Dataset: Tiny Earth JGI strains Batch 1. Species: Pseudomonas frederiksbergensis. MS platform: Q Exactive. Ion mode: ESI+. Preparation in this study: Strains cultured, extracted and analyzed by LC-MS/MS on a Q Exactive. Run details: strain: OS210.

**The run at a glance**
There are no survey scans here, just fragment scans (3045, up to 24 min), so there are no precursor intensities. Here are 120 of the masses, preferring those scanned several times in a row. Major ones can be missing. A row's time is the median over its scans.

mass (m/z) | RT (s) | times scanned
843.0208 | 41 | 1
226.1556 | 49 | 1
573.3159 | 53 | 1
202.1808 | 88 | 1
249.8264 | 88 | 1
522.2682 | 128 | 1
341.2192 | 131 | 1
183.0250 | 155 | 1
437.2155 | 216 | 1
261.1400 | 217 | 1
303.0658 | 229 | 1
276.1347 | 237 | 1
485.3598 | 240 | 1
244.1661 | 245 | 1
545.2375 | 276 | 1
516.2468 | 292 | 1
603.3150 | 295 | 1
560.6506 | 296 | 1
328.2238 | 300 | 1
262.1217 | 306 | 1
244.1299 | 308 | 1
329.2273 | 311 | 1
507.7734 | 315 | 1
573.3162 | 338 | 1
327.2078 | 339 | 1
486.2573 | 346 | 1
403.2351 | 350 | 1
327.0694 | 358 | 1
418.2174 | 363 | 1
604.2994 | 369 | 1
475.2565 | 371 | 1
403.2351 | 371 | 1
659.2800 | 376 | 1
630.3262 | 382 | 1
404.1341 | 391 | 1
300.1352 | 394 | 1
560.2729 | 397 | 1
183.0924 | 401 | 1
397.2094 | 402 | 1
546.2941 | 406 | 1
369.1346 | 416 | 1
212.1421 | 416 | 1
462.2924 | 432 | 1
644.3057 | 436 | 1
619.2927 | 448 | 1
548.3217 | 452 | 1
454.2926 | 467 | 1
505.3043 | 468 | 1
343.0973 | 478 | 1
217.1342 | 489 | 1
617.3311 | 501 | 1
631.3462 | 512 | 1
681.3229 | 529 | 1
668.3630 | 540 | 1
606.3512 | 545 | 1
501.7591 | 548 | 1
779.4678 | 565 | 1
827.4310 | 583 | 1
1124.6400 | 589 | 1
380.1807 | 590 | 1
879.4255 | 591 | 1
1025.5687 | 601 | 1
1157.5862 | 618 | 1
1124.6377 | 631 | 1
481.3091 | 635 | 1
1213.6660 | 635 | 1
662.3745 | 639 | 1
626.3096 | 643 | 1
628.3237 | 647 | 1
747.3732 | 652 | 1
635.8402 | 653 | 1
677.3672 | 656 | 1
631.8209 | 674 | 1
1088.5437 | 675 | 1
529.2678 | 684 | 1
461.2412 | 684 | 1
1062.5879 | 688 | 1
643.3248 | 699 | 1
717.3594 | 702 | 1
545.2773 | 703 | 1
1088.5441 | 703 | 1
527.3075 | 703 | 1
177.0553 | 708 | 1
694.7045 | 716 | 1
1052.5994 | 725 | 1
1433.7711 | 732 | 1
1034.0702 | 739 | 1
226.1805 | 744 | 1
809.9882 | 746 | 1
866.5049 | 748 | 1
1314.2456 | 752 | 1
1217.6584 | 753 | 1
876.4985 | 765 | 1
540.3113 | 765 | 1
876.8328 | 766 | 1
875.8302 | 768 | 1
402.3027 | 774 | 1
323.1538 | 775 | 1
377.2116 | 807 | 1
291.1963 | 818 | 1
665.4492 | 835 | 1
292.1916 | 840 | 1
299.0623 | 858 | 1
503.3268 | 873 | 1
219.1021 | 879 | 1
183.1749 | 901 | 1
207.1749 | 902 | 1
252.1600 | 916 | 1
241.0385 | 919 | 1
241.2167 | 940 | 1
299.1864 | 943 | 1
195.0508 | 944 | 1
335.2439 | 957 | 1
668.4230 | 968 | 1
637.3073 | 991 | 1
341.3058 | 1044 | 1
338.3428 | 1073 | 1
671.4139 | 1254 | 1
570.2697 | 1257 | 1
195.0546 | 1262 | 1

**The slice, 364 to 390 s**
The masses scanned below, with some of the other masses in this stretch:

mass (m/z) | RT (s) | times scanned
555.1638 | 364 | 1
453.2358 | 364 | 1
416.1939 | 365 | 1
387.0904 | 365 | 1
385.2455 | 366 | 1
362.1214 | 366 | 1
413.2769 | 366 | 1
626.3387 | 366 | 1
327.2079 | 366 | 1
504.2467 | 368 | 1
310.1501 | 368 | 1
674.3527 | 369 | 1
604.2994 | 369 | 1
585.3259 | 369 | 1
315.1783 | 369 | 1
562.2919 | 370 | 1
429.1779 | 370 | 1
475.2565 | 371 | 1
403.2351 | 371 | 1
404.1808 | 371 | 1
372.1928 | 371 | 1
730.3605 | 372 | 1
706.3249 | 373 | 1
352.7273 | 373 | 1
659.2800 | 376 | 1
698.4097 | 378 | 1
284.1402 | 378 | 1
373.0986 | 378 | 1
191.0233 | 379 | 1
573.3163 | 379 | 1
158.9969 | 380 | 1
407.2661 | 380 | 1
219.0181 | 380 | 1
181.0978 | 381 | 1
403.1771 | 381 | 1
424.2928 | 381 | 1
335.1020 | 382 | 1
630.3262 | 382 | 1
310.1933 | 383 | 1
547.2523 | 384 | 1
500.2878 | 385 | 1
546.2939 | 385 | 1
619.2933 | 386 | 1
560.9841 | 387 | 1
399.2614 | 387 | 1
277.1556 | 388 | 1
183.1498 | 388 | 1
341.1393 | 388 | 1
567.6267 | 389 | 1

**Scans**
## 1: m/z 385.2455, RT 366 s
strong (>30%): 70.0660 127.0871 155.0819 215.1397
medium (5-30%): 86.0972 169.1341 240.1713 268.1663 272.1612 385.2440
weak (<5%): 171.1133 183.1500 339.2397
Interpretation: Likely formula C18H32N4O5 ([M+H]+, ion C18H33N4O5+).
Candidates for C18H32N4O5 [M+H]+, with the chance of each: 11% CCC(C)C(N)C(=O)NCC(=O)N1CCCC1C(=O)NC(C(=O)O)C(C)C (in silico); 11% CC(C)CC(N)C(=O)NCC(=O)N1CCCC1C(=O)NC(C(=O)O)C(C)C (in silico); 78% none of these
Peak formulas, by exact mass: 70.0660 C4H8N+; 86.0972 C5H12N+; 127.0871 C6H11N2O+; 155.0819 C7H11N2O2+; 169.1341 C9H17N2O+; 215.1397 C10H19N2O3+ loss of C8H14N2O2; 240.1713 C12H22N3O2+ loss of C6H11NO3; 268.1663 C13H22N3O3+ loss of C5H11NO2; 272.1612 C12H22N3O4+ loss of C6H11NO; 385.2440 C18H33N4O5+ (precursor)

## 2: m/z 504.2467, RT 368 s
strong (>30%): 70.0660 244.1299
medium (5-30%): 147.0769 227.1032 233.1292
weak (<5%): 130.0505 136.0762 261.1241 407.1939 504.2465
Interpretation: Likely formula C24H33N5O7 ([M+H]+, ion C24H34N5O7+).
Candidates for C24H33N5O7 [M+H]+, with the chance of each: 23% NC(=O)CCC(NC(=O)C1CCCN1C(=O)C(Cc1ccc(O)cc1)NC(=O)C1CCCN1)C(=O)O (in silico); 77% none of these
Peak formulas, by exact mass: 70.0660 C4H8N+; 130.0505 C5H8NO3+; 147.0769 C5H11N2O3+; 227.1032 C10H15N2O4+; 233.1292 C13H17N2O2+; 244.1299 C10H18N3O4+; 261.1241 C14H17N2O3+; 504.2465 C24H34N5O7+ (precursor)

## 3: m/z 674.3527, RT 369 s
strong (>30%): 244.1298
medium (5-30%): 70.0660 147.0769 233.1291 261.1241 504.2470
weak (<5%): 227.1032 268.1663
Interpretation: Likely formula C32H47N7O9 ([M+H]+, ion C32H48N7O9+). Likely class: Carboxylic acids and derivatives.
Candidates for C32H47N7O9 [M+H]+, with the chance of each: 53% CC(N)C(=O)NC(C(=O)N1CCCC1C(=O)NC(Cc1ccc(O)cc1)C(=O)N1CCCC1C(=O)NC(CCC(N)=O)C(=O)O)C(C)C; 47% none of these
Peak formulas, by exact mass: 70.0660 C4H8N+; 147.0769 C5H11N2O3+; 233.1291 C13H17N2O2+; 244.1298 C10H18N3O4+; 261.1241 C14H17N2O3+; 504.2470 C24H34N5O7+ loss of C8H14N2O2

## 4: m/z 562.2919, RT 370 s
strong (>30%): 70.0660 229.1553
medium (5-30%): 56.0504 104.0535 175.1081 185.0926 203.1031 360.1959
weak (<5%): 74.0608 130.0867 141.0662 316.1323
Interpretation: Likely formula C24H43N5O8S ([M+H]+, ion C24H44N5O8S+).
Candidates for C24H43N5O8S [M+H]+, with the chance of each: 7% CSCCC(NC(=O)C(NC(=O)C(N)C(C)O)C(C)O)C(=O)N1CCCC1C(=O)NC(CC(C)C)C(=O)O (in silico); 5% CCC(C)C(NC(=O)C1CCCN1C(=O)C(CCSC)NC(=O)C(NC(=O)C(N)C(C)O)C(C)O)C(=O)O (in silico); 88% none of these
Peak formulas, by exact mass: 56.0504 C3H6N+; 70.0660 C4H8N+; 104.0535 C4H10NS+; 130.0867 C6H12NO2+; 175.1081 C7H15N2O3+; 185.0926 C8H13N2O3+; 203.1031 C8H15N2O4+; 229.1553 C11H21N2O3+; 360.1959 C16H30N3O4S+

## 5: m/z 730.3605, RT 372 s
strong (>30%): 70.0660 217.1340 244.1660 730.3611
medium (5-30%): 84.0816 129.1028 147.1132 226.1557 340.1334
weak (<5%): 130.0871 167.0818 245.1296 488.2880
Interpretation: Likely formula C35H51N7O8S ([M+H]+, ion C35H52N7O8S+). Likely class: Carboxylic acids and derivatives.
Peak formulas, by exact mass: 70.0660 C4H8N+; 84.0816 C5H10N+; 129.1028 C6H13N2O+; 147.1132 C6H15N2O2+; 217.1340 C13H17N2O+; 226.1557 C11H20N3O2+; 244.1660 C11H22N3O3+; 340.1334 C15H22N3O4S+; 730.3611 C35H52N7O8S+ (precursor)

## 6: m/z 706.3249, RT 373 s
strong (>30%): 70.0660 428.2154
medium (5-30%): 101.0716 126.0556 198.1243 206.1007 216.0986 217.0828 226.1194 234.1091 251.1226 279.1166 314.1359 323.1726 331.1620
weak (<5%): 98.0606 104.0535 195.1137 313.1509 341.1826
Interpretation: Likely formula C32H47N7O9S ([M+H]+, ion C32H48N7O9S+).
Candidates for C32H47N7O9S [M+H]+, with the chance of each: 19% CSCCC(N)C(=O)NC(Cc1ccccc1)C(=O)N1CCCC1C(=O)N1CCCC1C(=O)NC(CCC(N)=O)C(=O)NC(CO)C(=O)O (in silico); 81% none of these
Peak formulas, by exact mass: 70.0660 C4H8N+; 98.0606 C5H8NO+; 101.0716 C4H9N2O+; 126.0556 C6H8NO2+; 195.1137 C10H15N2O2+; 198.1243 C9H16N3O2+; 216.0986 C8H14N3O4+; 217.0828 C8H13N2O5+; 226.1194 C10H16N3O3+; 234.1091 C8H16N3O5+; 251.1226 C13H19N2OS+; 279.1166 C14H19N2O2S+; 314.1359 C13H20N3O6+; 323.1726 C15H23N4O4+; 331.1620 C13H23N4O6+; 428.2154 C18H30N5O7+

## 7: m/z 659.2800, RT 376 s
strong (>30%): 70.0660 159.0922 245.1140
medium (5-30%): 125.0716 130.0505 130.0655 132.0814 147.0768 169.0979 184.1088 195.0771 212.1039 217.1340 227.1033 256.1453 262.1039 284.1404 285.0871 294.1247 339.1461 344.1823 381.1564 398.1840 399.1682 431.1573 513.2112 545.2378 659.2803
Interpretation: [M+H]+ of C29H38N8O10; probably NC(=O)CCC(NC(=O)C(CC(=O)O)NC(=O)C(Cc1c[nH]c2ccccc12)NC(=O)C1CCCN1C(=O)C(N)CC(N)=O)C(=O)O or a near isomer.
Peak formulas, by exact mass: 70.0660 C4H8N+; 125.0716 C6H9N2O+; 130.0505 C5H8NO3+; 130.0655 C9H8N+; 132.0814 C9H10N+; 147.0768 C5H11N2O3+; 159.0922 C10H11N2+; 169.0979 C8H13N2O2+; 184.1088 C8H14N3O2+; 195.0771 C9H11N2O3+; 212.1039 C9H14N3O3+; 217.1340 C13H17N2O+; 227.1033 C10H15N2O4+; 245.1140 C10H17N2O5+; 256.1453 C15H18N3O+; 262.1039 C9H16N3O6+; 284.1404 C16H18N3O2+; 294.1247 C17H16N3O2+; 344.1823 C15H26N3O6+; 398.1840 C20H24N5O4+; 399.1682 C20H23N4O5+; 431.1573 C20H23N4O7+; 513.2112 C24H29N6O7+ loss of C5H10N2O3; 545.2378 C25H33N6O8+ loss of C4H6N2O2; 659.2803 C29H39N8O10+ (precursor)

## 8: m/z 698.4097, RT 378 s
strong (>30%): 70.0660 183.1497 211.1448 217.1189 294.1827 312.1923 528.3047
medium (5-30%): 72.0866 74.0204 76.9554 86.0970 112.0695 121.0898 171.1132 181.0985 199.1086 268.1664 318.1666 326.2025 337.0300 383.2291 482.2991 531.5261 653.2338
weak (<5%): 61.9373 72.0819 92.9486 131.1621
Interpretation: Likely formula C32H55N7O10 ([M+H]+, ion C32H56N7O10+).
Peak formulas, by exact mass: 70.0660 C4H8N+; 72.0819 C4H10N+; 86.0970 C5H12N+; 171.1132 C8H15N2O2+; 181.0985 C9H13N2O2+; 183.1497 C10H19N2O+; 199.1086 C9H15N2O3+; 211.1448 C11H19N2O2+; 217.1189 C9H17N2O4+; 268.1664 C13H22N3O3+; 294.1827 C15H24N3O3+; 312.1923 C15H26N3O4+; 318.1666 C13H24N3O6+; 383.2291 C17H35O9+; 528.3047 C24H42N5O8+ loss of C8H14N2O2

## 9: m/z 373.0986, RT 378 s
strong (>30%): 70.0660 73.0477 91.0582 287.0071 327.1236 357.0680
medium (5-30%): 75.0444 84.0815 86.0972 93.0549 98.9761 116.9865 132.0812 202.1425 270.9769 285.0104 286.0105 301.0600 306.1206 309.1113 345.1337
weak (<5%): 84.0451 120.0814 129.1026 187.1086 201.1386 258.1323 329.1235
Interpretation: Small ions: 132.0812 C9H10N+, 93.0549 C3H9O3+, 86.0972 C5H12N+, 84.0815 C5H10N+, 75.0444 C3H7O2+. No confident formula. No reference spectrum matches.

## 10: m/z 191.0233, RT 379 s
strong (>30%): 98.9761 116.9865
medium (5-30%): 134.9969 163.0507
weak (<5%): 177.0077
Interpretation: Probably not a sample metabolite as such: calcium adduct ion, CaC5H11O5+.

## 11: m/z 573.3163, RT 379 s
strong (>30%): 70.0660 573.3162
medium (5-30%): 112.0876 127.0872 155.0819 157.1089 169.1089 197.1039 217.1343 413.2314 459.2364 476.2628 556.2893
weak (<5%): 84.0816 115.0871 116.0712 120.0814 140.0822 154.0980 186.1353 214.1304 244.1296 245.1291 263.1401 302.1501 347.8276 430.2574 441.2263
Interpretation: [M+H]+ of C27H40N8O6; a weak lead is NC(N)=NCCCC(N)C(=O)NCC(=O)N1CCCC1C(=O)NC(Cc1ccccc1)C(=O)N1CCCC1C(=O)O or something close to it. Likely class: Polypeptides.
Candidates for C27H40N8O6 [M+H]+, with the chance of each: 12% NC(N)=NCCCC(N)C(=O)NCC(=O)N1CCCC1C(=O)NC(Cc1ccccc1)C(=O)N1CCCC1C(=O)O; 88% none of these
Peak formulas, by exact mass: 70.0660 C4H8N+; 112.0876 C5H10N3+; 115.0871 C5H11N2O+; 116.0712 C5H10NO2+; 120.0814 C8H10N+; 127.0872 C6H11N2O+; 140.0822 C6H10N3O+; 154.0980 C7H12N3O+; 155.0819 C7H11N2O2+; 157.1089 C6H13N4O+; 169.1089 C7H13N4O+; 186.1353 C7H16N5O+; 197.1039 C8H13N4O2+; 214.1304 C8H16N5O2+; 217.1343 C13H17N2O+; 244.1296 C10H18N3O4+; 245.1291 C14H17N2O2+; 263.1401 C14H19N2O3+; 302.1501 C16H20N3O3+; 413.2314 C21H29N6O3+ loss of C6H12N2O3; 430.2574 C21H32N7O3+ loss of C6H9NO3; 459.2364 C22H31N6O5+ loss of C5H10N2O; 476.2628 C22H34N7O5+ loss of C5H7NO; 556.2893 C27H38N7O6+ loss of NH3; 573.3162 C27H41N8O6+ (precursor)

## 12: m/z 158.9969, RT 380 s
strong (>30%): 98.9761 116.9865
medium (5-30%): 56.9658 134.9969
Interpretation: Likely inorganic or metal-containing ion.

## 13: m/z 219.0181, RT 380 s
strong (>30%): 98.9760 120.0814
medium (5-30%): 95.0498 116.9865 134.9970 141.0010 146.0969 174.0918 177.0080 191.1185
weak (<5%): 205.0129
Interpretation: No confident formula. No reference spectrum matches.

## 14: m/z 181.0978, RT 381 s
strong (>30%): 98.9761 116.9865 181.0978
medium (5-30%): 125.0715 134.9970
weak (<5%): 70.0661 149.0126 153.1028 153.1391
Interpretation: Ion formula C9H13N2O2+; adduct and structure open. Possibly formed in the source. Much of the strong signal is not assigned to this ion.

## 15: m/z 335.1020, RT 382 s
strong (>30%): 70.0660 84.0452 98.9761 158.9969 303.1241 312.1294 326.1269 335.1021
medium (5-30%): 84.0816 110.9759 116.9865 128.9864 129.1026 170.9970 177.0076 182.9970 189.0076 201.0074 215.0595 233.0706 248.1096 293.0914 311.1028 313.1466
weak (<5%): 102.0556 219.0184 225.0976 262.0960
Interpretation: Probably not a sample metabolite as such: calcium adduct ion, CaC13H22NO5Na+.

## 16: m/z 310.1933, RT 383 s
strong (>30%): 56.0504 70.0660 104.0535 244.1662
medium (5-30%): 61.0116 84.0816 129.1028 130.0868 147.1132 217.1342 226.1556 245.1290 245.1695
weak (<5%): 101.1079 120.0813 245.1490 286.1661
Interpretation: Small ions: 129.1028 C6H13N2O+, 84.0816 C5H10N+. Often a marker: 84.0816 (lysine or pipecolate immonium); isomers are possible. No confident formula. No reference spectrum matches.

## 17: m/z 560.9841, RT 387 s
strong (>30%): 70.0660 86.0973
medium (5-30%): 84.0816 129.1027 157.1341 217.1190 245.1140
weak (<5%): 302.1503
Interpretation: Small ions: 157.1341 C8H17N2O+, 129.1027 C6H13N2O+. No confident formula. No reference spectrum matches.

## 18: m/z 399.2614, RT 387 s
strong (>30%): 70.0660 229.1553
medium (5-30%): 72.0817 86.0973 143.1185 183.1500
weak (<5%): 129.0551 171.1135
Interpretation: [M+H]+ of C19H34N4O5; a weak lead is CCC(C)C(NC(=O)C1CCCN1C(=O)C(NC(=O)C(C)N)C(C)C)C(=O)O or something close to it.
Candidates for C19H34N4O5 [M+H]+, with the chance of each: 36% CCC(C)C(NC(=O)C1CCCN1C(=O)C(NC(=O)C(C)N)C(C)C)C(=O)O; 3% CC(C)CC(NC(=O)C1CCCN1C(=O)C(NC(=O)C(C)N)C(C)C)C(=O)O (in silico); 61% none of these
Peak formulas, by exact mass: 70.0660 C4H8N+; 72.0817 C4H10N+; 86.0973 C5H12N+; 143.1185 C7H15N2O+; 171.1135 C8H15N2O2+; 183.1500 C10H19N2O+; 229.1553 C11H21N2O3+ loss of C8H14N2O2

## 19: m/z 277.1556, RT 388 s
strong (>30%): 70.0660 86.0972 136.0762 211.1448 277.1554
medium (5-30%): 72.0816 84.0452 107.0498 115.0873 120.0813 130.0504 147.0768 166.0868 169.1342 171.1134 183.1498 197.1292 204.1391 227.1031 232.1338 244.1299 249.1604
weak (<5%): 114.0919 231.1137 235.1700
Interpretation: [M+H]+ of C15H20N2O3; a weak lead is Cyclo(Tyr-Leu), CC(C)CC1NC(=O)C(Cc2ccc(O)cc2)NC1=O or something close to it.
Candidates for C15H20N2O3 [M+H]+, with the chance of each: 20% Cyclo(Tyr-Leu), CC(C)CC1NC(=O)C(Cc2ccc(O)cc2)NC1=O; 13% CCC(C)C1NC(=O)C(Cc2ccc(O)cc2)NC1=O; 67% none of these
Peak formulas, by exact mass: 70.0660 C4H8N+; 72.0816 C4H10N+; 84.0452 C4H6NO+ loss of C11H15NO2; 86.0972 C5H12N+ loss of C10H9NO3; 107.0498 C7H7O+ loss of C8H14N2O2; 114.0919 C6H12NO+ loss of C9H9NO2; 115.0873 C5H11N2O+ loss of C10H10O2; 120.0813 C8H10N+ loss of C7H11NO3; 130.0504 C5H8NO3+ loss of C10H13N; 136.0762 C8H10NO+ loss of C7H11NO2; 147.0768 C5H11N2O3+ loss of C10H10; 166.0868 C9H12NO2+ loss of C6H9NO; 169.1342 C9H17N2O+ loss of C6H4O2; 171.1134 C8H15N2O2+ loss of C7H6O; 197.1292 C10H17N2O2+ loss of C5H4O; 204.1391 C13H18NO+ loss of C2H3NO2; 211.1448 C11H19N2O2+ loss of C4H2O; 232.1338 C14H18NO2+ loss of CH3NO; 249.1604 C14H21N2O2+ loss of CO; 277.1554 C15H21N2O3+ (precursor)

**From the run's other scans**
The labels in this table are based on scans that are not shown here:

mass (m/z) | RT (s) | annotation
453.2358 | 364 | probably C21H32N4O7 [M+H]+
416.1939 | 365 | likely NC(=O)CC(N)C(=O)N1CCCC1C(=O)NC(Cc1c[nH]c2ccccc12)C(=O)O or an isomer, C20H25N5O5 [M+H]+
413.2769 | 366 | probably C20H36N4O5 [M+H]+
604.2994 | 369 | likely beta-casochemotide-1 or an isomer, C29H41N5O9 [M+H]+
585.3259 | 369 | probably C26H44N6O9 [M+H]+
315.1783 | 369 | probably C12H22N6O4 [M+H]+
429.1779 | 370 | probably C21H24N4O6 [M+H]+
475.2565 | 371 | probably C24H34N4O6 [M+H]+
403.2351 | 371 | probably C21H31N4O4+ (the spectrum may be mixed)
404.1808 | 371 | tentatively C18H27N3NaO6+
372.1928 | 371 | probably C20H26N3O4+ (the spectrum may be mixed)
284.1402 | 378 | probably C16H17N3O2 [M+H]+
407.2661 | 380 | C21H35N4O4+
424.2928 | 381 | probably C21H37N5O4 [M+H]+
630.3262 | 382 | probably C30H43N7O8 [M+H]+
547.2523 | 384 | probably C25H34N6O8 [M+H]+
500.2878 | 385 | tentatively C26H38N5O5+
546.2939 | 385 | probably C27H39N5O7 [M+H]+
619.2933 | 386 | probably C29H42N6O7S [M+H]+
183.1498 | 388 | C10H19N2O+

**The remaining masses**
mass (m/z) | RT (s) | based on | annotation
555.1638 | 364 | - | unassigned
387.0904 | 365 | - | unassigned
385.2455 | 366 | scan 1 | probably C18H32N4O5 [M+H]+
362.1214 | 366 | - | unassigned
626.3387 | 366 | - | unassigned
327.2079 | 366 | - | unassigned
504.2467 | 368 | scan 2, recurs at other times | probably C24H33N5O7 [M+H]+ (perhaps background, or a peak's tail)
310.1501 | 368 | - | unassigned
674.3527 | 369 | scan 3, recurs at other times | probably C32H47N7O9 [M+H]+ (perhaps background, or a peak's tail)
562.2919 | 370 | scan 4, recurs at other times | probably C24H43N5O8S [M+H]+ (perhaps background, or a peak's tail)
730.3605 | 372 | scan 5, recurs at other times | probably C35H51N7O8S [M+H]+ (perhaps background, or a peak's tail)
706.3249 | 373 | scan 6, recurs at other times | probably C32H47N7O9S [M+H]+ (perhaps background, or a peak's tail)
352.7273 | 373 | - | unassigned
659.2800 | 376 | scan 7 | likely NC(=O)CCC(NC(=O)C(CC(=O)O)NC(=O)C(Cc1c[nH]c2ccccc12)NC(=O)C1CCCN1C(=O)C(N)CC(N)=O)C(=O)O or an isomer, C29H38N8O10 [M+H]+
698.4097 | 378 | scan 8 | probably C32H55N7O10 [M+H]+
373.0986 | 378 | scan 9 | unassigned
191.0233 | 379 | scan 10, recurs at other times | probably a calcium adduct ion (perhaps background, or a peak's tail)
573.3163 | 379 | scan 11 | tentatively NC(N)=NCCCC(N)C(=O)NCC(=O)N1CCCC1C(=O)NC(Cc1ccccc1)C(=O)N1CCCC1C(=O)O or an isomer, C27H40N8O6 [M+H]+
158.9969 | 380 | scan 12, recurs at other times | probably an inorganic or metal-containing ion (perhaps background, or a peak's tail)
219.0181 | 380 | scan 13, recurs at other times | unassigned (perhaps background, or a peak's tail)
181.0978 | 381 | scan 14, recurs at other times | probably C9H13N2O2+ (the spectrum may be mixed) (perhaps background, or a peak's tail)
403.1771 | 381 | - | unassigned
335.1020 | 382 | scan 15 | probably a calcium adduct ion
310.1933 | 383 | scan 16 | unassigned
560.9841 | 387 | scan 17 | unassigned
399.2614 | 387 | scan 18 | tentatively CCC(C)C(NC(=O)C1CCCN1C(=O)C(NC(=O)C(C)N)C(C)C)C(=O)O or an isomer, C19H34N4O5 [M+H]+
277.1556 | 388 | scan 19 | tentatively Cyclo(Tyr-Leu) or an isomer, C15H20N2O3 [M+H]+
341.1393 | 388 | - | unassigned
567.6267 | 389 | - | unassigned